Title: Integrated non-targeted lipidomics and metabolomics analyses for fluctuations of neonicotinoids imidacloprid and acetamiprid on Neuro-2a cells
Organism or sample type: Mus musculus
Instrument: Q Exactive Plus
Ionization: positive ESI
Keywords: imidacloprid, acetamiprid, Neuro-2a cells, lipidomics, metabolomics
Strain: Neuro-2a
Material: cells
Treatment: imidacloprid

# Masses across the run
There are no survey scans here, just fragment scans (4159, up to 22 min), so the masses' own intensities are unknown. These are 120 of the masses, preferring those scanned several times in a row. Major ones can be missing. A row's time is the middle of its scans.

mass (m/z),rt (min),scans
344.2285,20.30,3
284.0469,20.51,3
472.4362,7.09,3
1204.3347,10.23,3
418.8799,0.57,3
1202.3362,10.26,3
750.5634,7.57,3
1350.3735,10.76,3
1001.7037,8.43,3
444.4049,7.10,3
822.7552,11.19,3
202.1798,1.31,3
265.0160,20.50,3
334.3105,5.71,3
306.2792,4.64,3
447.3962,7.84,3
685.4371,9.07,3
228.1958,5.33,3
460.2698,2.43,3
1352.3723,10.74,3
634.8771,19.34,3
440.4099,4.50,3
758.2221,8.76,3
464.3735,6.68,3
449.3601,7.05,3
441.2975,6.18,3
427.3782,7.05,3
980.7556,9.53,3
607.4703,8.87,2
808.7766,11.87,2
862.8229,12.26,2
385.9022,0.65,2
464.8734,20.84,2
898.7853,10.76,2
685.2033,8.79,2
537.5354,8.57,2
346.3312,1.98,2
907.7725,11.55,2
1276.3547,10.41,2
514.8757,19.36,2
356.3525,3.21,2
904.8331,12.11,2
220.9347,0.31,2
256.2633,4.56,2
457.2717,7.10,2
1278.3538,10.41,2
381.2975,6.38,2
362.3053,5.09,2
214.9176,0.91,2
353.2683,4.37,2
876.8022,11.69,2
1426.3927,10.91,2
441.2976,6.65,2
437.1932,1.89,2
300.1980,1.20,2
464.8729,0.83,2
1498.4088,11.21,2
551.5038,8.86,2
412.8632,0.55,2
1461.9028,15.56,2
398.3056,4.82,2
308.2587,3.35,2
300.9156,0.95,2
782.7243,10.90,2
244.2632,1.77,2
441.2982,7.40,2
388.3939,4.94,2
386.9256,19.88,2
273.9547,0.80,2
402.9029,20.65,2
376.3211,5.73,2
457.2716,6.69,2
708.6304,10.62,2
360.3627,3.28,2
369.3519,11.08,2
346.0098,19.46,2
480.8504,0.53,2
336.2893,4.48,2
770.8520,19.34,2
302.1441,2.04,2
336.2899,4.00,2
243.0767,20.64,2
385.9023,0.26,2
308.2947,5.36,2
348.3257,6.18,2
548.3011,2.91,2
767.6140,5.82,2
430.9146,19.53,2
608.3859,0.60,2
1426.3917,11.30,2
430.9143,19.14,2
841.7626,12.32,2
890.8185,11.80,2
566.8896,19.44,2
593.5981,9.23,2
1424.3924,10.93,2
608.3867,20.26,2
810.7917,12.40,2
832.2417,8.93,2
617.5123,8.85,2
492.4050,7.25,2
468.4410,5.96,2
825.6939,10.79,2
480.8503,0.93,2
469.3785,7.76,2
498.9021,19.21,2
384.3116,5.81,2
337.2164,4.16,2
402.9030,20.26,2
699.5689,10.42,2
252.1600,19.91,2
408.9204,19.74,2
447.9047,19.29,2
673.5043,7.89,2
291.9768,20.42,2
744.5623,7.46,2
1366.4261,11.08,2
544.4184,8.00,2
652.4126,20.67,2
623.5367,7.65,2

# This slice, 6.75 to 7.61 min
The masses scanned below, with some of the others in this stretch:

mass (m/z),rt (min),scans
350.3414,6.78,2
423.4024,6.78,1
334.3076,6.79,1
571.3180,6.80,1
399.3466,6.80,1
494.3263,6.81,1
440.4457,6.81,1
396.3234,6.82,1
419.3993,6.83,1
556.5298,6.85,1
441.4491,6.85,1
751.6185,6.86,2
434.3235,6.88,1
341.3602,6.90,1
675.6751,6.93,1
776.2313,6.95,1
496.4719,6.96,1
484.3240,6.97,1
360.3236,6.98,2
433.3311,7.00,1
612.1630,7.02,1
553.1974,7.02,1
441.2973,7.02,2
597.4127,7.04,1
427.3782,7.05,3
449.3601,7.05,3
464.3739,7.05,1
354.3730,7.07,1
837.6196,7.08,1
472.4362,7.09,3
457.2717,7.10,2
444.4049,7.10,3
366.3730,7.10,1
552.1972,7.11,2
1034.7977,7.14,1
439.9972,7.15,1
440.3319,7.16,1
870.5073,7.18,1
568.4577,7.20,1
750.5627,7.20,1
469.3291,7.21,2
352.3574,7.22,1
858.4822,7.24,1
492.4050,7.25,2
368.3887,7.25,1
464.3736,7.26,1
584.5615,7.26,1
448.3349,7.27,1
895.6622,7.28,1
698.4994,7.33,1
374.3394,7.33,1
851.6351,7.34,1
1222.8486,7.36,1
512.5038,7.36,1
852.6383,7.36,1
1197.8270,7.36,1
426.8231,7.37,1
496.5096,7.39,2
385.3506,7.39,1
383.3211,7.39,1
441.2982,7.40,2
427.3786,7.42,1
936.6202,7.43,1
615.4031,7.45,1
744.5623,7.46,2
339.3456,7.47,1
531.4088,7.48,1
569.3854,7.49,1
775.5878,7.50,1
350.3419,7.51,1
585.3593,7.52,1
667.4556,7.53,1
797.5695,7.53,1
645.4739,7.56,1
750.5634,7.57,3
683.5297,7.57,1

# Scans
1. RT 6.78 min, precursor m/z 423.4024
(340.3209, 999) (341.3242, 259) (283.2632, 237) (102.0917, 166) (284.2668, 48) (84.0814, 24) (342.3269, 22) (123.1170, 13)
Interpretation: Ion formula C27H52NO2+; adduct and structure open. The selected precursor is its M+1 isotope peak. Estimated probability 0.93.

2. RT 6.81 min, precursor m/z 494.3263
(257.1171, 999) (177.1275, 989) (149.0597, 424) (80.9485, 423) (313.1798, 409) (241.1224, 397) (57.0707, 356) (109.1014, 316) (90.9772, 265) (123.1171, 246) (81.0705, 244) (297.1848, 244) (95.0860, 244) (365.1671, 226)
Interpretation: Tentative formulas, best first: C31H44NO4+ 0.72. If C31H44NO4+: assigned product ions: 313.1798 C20H25O3+, 297.1848 C20H25O2+, 257.1171 C16H17O3+, 241.1224 C16H17O2+, 177.1275 C12H17O+, 149.0597 C9H9O2+, 109.1014 C8H13+, 95.0860 C7H11+, 81.0705 C6H9+, 57.0707 C4H9+. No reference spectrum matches.

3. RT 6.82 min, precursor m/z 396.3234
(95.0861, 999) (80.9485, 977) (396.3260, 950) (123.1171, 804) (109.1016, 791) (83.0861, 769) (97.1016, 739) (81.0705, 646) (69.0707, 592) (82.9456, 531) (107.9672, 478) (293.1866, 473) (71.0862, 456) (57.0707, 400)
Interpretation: Tentatively n-benzyloctadecanamide, CCCCCCCCCCCCCCCCCC(=O)NCc1ccccc1 or a related isomer (C25H43NO, [M+Na]+). This ion alone may not settle the call. Estimated probability 0.60.
Assigned peaks:
- 396.3260 = precursor
- 109.1016 = C8H13+
- 97.1016 = C7H13+
- 95.0861 = C7H11+
- 83.0861 = C6H11+
- 81.0705 = C6H9+
- 71.0862 = C5H11+
- 69.0707 = C5H9+
- 57.0707 = C4H9+

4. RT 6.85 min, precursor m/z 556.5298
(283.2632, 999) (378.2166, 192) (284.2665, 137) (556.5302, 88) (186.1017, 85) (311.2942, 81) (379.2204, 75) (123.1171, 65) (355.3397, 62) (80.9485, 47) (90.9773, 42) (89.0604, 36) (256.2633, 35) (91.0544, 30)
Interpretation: Best ion formula, uncertain: C34H70NO4+. Estimated probability 0.70.
Assigned peaks:
- 556.5302 = precursor
- 311.2942 = C20H39O2+
- 283.2632 = C18H35O2+

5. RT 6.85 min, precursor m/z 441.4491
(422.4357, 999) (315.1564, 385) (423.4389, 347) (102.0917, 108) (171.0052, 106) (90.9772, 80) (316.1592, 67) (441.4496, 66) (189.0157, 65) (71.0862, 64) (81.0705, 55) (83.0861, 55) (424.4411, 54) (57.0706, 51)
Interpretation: Best ion formula, uncertain: C28H58NO2+. The selected precursor is its M+1 isotope peak. Estimated probability 0.69.

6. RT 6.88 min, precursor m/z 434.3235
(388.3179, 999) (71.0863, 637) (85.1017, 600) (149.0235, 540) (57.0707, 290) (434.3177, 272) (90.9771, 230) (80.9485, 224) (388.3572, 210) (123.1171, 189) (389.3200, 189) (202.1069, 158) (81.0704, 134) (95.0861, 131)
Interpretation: Low-mass fragments fit 95.0861 C7H11+, 85.1017 C6H13+, 81.0704 C6H9+, 71.0863 C5H11+, 57.0707 C4H9+. No confident formula. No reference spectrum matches.

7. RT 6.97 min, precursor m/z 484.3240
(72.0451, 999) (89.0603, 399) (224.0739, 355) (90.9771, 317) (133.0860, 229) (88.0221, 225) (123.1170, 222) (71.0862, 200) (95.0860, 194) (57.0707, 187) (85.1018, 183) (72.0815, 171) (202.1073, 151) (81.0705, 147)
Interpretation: Low-mass fragments fit 95.0860 C7H11+, 89.0603 C4H9O2+, 85.1018 C6H13+, 81.0705 C6H9+, 72.0815 C4H10N+, 72.0451 C3H6NO+, 71.0862 C5H11+, 57.0707 C4H9+. Often a marker: 89.0603 (polyethylene glycol unit); isomers are possible. No confident formula. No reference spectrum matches.

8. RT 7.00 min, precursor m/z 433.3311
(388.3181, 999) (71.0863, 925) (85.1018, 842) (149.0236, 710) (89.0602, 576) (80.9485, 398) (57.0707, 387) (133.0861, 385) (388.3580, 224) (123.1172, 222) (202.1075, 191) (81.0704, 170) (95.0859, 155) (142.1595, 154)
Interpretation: Ion formula C27H45O4+; adduct and structure open. Estimated probability 0.94.
Assigned peaks:
- 149.0236 = C8H5O3+
- 95.0859 = C7H11+
- 85.1018 = C6H13+
- 81.0704 = C6H9+
- 71.0863 = C5H11+
- 57.0707 = C4H9+
Candidates for C27H44O4 [M+H]+, with the chance of each:
- CC(CC(=O)OCC=CCO)C1CCC2C3CCC4CC(O)CCC4(C)C3CCC12C, p=0.06
- Isolithocholic acid, acetate-methyl ester, COC(=O)CCC(C)C1CCC2C3CCC4CC(OC(C)=O)CCC4(C)C3CCC12C, p=0.05
- CCC(C)C1CCC2C3C(OC(C)=O)CC4CC(OC(C)=O)CCC4(C)C3CCC12C, p=0.04
- none of these, p=0.85

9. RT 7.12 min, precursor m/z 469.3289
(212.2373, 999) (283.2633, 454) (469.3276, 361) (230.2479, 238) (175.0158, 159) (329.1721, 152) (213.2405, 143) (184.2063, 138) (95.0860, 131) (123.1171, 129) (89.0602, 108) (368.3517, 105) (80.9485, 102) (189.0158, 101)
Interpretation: Best ion formula, uncertain: C28H46NaO4+. This ion alone may not settle the call. Much of the strong signal is not assigned to this ion.

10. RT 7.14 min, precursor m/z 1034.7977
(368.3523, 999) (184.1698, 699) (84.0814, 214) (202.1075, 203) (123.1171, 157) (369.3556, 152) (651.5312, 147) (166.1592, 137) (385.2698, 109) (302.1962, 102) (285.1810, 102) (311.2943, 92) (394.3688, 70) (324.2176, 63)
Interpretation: Low-mass fragments fit 166.1592 C11H20N+, 84.0814 C5H10N+. Often a marker: 84.0814 (lysine or pipecolate immonium); isomers are possible. No confident formula. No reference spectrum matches.

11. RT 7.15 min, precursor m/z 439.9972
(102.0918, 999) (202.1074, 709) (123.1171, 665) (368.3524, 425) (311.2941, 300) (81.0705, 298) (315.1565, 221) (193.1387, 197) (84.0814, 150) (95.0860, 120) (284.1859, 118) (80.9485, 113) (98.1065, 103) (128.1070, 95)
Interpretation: Low-mass fragments fit 102.0918 C5H12NO+, 95.0860 C7H11+, 84.0814 C5H10N+, 81.0705 C6H9+. No confident formula. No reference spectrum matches.

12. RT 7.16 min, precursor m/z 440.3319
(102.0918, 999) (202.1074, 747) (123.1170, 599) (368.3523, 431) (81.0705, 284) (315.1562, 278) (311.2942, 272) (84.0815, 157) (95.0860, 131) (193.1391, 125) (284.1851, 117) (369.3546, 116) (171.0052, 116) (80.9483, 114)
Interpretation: Low-mass fragments fit 102.0918 C5H12NO+, 95.0860 C7H11+, 84.0815 C5H10N+, 81.0705 C6H9+. Often a marker: 84.0815 (lysine or pipecolate immonium); isomers are possible. No confident formula. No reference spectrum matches.

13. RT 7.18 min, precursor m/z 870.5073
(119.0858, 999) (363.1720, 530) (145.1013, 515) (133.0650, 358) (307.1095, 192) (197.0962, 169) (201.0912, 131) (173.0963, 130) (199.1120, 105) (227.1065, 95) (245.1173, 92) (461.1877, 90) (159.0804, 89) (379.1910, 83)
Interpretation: Low-mass fragments fit 145.1013 C11H13+, 119.0858 C9H11+. No confident formula. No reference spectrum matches.

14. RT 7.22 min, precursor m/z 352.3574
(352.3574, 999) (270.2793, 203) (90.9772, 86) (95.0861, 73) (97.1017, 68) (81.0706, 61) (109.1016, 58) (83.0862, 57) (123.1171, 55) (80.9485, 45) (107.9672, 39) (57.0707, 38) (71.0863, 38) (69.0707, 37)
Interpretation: Low-mass fragments fit 109.1016 C8H13+, 97.1017 C7H13+, 95.0861 C7H11+, 83.0862 C6H11+, 81.0706 C6H9+, 71.0863 C5H11+, 69.0707 C5H9+, 57.0707 C4H9+. No confident formula. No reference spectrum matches.

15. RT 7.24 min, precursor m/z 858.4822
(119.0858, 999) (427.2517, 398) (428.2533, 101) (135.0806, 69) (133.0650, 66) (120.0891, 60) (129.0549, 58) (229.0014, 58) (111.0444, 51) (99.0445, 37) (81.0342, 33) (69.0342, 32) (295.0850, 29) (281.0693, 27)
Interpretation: Low-mass fragments fit 129.0549 C6H9O3+, 119.0858 C9H11+, 111.0444 C6H7O2+. No confident formula. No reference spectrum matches.

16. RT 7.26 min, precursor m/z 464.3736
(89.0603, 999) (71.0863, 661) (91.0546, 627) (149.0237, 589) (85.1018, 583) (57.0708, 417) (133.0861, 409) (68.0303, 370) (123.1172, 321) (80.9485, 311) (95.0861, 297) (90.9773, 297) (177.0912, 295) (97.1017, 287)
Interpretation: Best ion formula, uncertain: C28H50NO4+. Estimated probability 0.70.
Assigned peaks:
- 177.0912 = C11H13O2+
- 149.0237 = C8H5O3+
- 97.1017 = C7H13+
- 95.0861 = C7H11+
- 91.0546 = C7H7+
- 85.1018 = C6H13+
- 71.0863 = C5H11+
- 57.0708 = C4H9+

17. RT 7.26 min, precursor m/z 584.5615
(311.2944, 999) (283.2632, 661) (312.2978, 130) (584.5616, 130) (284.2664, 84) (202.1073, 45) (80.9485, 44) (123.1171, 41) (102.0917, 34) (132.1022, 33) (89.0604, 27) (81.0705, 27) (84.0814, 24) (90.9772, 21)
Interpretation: Tentatively 2-hexadecanoyloxypropyl heptadecanoate, CCCCCCCCCCCCCCCCC(=O)OCC(C)OC(=O)CCCCCCCCCCCCCCC or a related isomer (C36H70O4, [M+NH4]+). Estimated probability 0.51.
Assigned peaks:
- 584.5616 = precursor
- 311.2944 = C20H39O2+
- 283.2632 = C18H35O2+

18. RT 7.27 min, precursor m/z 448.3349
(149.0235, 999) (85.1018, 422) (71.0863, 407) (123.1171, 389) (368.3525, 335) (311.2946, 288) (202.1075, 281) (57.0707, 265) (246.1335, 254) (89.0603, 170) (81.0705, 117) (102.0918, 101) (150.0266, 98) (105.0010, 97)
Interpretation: Low-mass fragments fit 102.0918 C5H12NO+, 89.0603 C4H9O2+, 85.1018 C6H13+, 81.0705 C6H9+, 71.0863 C5H11+, 57.0707 C4H9+. Often a marker: 89.0603 (polyethylene glycol unit); isomers are possible. No confident formula. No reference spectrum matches.

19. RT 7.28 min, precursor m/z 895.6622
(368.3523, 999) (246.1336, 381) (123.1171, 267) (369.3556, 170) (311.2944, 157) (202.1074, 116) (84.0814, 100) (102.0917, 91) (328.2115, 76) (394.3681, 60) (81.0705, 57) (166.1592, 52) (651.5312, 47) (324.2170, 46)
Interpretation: Low-mass fragments fit 166.1592 C11H20N+, 102.0917 C5H12NO+, 84.0814 C5H10N+, 81.0705 C6H9+. No confident formula. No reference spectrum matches.

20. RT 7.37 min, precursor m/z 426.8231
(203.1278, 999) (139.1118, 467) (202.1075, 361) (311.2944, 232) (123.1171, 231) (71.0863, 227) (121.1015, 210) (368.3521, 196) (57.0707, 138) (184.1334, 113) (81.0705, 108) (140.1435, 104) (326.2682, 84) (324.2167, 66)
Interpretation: Low-mass fragments fit 140.1435 C9H18N+, 121.1015 C9H13+, 81.0705 C6H9+, 71.0863 C5H11+, 57.0707 C4H9+. No confident formula. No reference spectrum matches.

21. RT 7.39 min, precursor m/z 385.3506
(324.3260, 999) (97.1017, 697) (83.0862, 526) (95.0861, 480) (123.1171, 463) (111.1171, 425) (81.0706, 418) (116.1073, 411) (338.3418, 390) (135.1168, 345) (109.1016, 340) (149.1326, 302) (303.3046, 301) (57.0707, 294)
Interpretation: Ion formula C23H46NO3+; adduct and structure open. The selected precursor is its M+1 isotope peak. Estimated probability 0.96.

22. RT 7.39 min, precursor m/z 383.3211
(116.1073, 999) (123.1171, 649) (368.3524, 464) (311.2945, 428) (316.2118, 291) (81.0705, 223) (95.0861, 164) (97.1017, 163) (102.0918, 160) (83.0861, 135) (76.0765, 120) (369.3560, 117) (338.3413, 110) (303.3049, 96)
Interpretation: Low-mass fragments fit 116.1073 C6H14NO+, 102.0918 C5H12NO+, 97.1017 C7H13+, 95.0861 C7H11+, 83.0861 C6H11+, 81.0705 C6H9+, 76.0765 C3H10NO+. No confident formula. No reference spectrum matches.

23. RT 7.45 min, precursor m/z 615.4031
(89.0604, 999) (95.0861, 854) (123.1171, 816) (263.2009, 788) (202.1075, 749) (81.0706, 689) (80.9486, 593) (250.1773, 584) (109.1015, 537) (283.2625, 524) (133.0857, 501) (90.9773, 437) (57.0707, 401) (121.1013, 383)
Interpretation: Low-mass fragments fit 121.1013 C9H13+, 109.1015 C8H13+, 95.0861 C7H11+, 89.0604 C4H9O2+, 81.0706 C6H9+, 57.0707 C4H9+. Often a marker: 89.0604 (polyethylene glycol unit); isomers are possible. Tentative formulas, best first: C32H59N2O7S+ 0.16. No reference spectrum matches.

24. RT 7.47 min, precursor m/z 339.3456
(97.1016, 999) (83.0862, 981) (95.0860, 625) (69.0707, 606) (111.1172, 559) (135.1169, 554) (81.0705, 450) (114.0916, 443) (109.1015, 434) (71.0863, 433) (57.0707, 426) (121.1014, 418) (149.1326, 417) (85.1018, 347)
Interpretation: A weak lead: FA 22:1 amide, C22H43NO, [M+H]+. The selected precursor is its M+1 isotope peak. Estimated probability 0.78.

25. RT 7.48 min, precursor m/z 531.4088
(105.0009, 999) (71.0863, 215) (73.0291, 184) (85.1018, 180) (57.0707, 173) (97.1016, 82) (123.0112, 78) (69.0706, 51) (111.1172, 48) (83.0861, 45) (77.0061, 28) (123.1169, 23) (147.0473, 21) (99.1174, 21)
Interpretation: [M+H]+ of C30H58O5S; probably CCCCCCCCCCCCOC(=O)CCSCCC(=O)OCCCCCCC(O)CCCCC or a near isomer. Estimated probability 0.85.
Assigned peaks:
- 123.0112 = C3H7O3S+
- 111.1172 = C8H15+
- 105.0009 = C3H5O2S+
- 97.1016 = C7H13+
- 85.1018 = C6H13+
- 83.0861 = C6H11+
- 73.0291 = C3H5O2+
- 71.0863 = C5H11+
- 69.0706 = C5H9+
- 57.0707 = C4H9+

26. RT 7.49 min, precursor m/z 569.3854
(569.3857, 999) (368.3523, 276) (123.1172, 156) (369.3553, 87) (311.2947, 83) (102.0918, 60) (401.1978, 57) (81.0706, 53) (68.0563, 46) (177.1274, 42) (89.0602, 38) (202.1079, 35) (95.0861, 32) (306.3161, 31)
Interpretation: Ion formula C30H58NaO6S+; adduct and structure open. This ion alone may not settle the call.

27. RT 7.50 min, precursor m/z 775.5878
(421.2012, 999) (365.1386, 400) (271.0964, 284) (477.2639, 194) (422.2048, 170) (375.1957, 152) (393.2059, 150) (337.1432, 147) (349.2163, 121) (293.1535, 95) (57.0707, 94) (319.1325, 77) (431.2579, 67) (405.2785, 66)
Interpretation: Low-mass fragments fit 57.0707 C4H9+. No confident formula. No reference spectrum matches.

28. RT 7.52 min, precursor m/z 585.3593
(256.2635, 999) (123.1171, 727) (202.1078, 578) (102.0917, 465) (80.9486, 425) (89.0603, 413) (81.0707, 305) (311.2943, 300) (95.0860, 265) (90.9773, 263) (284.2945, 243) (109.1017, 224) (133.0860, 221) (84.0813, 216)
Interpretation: Low-mass fragments fit 109.1017 C8H13+, 102.0917 C5H12NO+, 95.0860 C7H11+, 89.0603 C4H9O2+, 84.0813 C5H10N+, 81.0707 C6H9+. Often a marker: 89.0603 (polyethylene glycol unit), 84.0813 (lysine or pipecolate immonium); isomers are possible. Tentative formulas, best first: C26H53N2O12+ 0.11. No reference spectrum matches.

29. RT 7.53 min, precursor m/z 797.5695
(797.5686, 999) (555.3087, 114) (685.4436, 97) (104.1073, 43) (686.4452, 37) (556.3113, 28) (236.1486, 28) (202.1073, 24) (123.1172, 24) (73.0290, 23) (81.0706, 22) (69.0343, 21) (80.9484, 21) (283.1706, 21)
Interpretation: Low-mass fragments fit 104.1073 C5H14NO+, 81.0706 C6H9+, 73.0290 C3H5O2+, 69.0343 C4H5O+. Often a marker: 104.1073 (choline); isomers are possible. No confident formula. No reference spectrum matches.

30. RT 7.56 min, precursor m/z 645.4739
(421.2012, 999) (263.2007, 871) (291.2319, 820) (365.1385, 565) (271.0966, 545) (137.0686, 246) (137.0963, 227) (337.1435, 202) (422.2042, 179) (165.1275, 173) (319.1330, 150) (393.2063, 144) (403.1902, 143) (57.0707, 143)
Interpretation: C39H65O7+; most likely C39H64O7 as [M+H]+. No structure assigned. Estimated probability 0.88.
Assigned peaks:
- 337.1435 = C21H21O4+
- 319.1330 = C21H19O3+
- 291.2319 = C19H31O2+
- 271.0966 = C16H15O4+
- 263.2007 = C17H27O2+
- 165.1275 = C11H17O+
- 137.0963 = C9H13O+
- 57.0707 = C4H9+

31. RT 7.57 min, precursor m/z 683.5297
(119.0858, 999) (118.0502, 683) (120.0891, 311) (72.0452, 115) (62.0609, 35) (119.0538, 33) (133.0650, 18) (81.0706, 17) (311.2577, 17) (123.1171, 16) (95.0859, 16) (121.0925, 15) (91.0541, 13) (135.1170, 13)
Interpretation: Low-mass fragments fit 119.0858 C9H11+, 118.0502 C4H8NO3+, 72.0452 C3H6NO+. No confident formula. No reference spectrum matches.

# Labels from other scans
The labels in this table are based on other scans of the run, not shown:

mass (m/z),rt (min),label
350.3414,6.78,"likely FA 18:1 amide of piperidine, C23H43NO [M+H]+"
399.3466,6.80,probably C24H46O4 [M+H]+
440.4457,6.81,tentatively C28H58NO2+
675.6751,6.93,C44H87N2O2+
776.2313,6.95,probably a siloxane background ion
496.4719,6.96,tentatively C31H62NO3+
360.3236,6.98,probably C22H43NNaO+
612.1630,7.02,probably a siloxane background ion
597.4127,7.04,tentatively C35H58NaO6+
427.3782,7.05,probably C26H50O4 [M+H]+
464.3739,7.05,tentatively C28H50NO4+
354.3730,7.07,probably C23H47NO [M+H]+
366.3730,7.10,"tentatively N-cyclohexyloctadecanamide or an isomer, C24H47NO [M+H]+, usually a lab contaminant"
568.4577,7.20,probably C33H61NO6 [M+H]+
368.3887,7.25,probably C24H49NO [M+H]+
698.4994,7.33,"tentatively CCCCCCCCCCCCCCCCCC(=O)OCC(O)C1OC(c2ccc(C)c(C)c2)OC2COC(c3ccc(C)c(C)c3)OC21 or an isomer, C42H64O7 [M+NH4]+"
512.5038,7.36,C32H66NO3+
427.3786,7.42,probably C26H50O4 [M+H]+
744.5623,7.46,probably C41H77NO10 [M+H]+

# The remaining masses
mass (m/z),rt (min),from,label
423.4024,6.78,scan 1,perhaps an isotope peak of C27H52NO2+
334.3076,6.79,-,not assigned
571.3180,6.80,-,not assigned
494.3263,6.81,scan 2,not assigned
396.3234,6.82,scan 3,"tentatively n-benzyloctadecanamide or an isomer, C25H43NO [M+Na]+, usually a lab contaminant"
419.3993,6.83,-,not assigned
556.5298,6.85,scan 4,tentatively C34H70NO4+
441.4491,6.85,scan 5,perhaps an isotope peak of C28H58NO2+
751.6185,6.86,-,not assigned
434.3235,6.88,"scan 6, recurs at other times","not assigned (perhaps background, or a peak's tail)"
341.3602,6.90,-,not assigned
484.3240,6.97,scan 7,not assigned
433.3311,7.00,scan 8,C27H45O4+
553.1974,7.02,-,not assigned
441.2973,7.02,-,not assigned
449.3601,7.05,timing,probably [M+Na]+ of the molecule that gives 427.3782 (C26H50O4)
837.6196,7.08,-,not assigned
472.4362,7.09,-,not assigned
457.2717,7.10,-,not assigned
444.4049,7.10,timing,probably [M+NH4]+ of the molecule that gives 427.3782 (C26H50O4)
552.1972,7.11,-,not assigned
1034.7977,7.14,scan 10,not assigned
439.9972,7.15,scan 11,not assigned
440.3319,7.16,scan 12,not assigned
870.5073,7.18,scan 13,not assigned
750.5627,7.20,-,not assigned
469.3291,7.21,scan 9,tentatively C28H46NaO4+ (the spectrum may be mixed)
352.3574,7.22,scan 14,not assigned
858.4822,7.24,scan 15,not assigned
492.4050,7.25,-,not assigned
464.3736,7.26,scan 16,tentatively C28H50NO4+
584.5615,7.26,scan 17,"tentatively 2-hexadecanoyloxypropyl heptadecanoate or an isomer, C36H70O4 [M+NH4]+"
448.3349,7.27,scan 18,not assigned
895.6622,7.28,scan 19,not assigned
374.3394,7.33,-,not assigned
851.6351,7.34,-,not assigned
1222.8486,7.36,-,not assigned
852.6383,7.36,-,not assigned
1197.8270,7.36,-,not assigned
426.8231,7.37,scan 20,not assigned
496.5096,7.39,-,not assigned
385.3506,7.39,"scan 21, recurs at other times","perhaps an isotope peak of C23H46NO3+ (perhaps background, or a peak's tail)"
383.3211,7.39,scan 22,not assigned
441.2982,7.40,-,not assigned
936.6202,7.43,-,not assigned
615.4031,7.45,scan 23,not assigned
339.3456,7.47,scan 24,perhaps an isotope peak of C22H44NO+
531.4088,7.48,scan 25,"likely CCCCCCCCCCCCOC(=O)CCSCCC(=O)OCCCCCCC(O)CCCCC or an isomer, C30H58O5S [M+H]+, usually a lab contaminant"
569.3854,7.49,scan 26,probably C30H58NaO6S+
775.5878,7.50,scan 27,not assigned
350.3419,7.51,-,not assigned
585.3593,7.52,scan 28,not assigned
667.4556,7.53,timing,probably [M+Na]+ of the molecule that gives 645.4739 (C39H64O7)
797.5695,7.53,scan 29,not assigned
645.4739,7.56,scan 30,probably C39H64O7 [M+H]+
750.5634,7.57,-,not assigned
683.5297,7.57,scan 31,not assigned

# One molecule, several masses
- At 7.05 min, 3 masses probably come from one molecule, C26H50O4: 427.3782 [M+H]+, 449.3601 [M+Na]+ and 444.4049 [M+NH4]+.
- At 7.56 min, 2 masses probably come from one molecule, C39H64O7: 645.4739 [M+H]+ and 667.4556 [M+Na]+.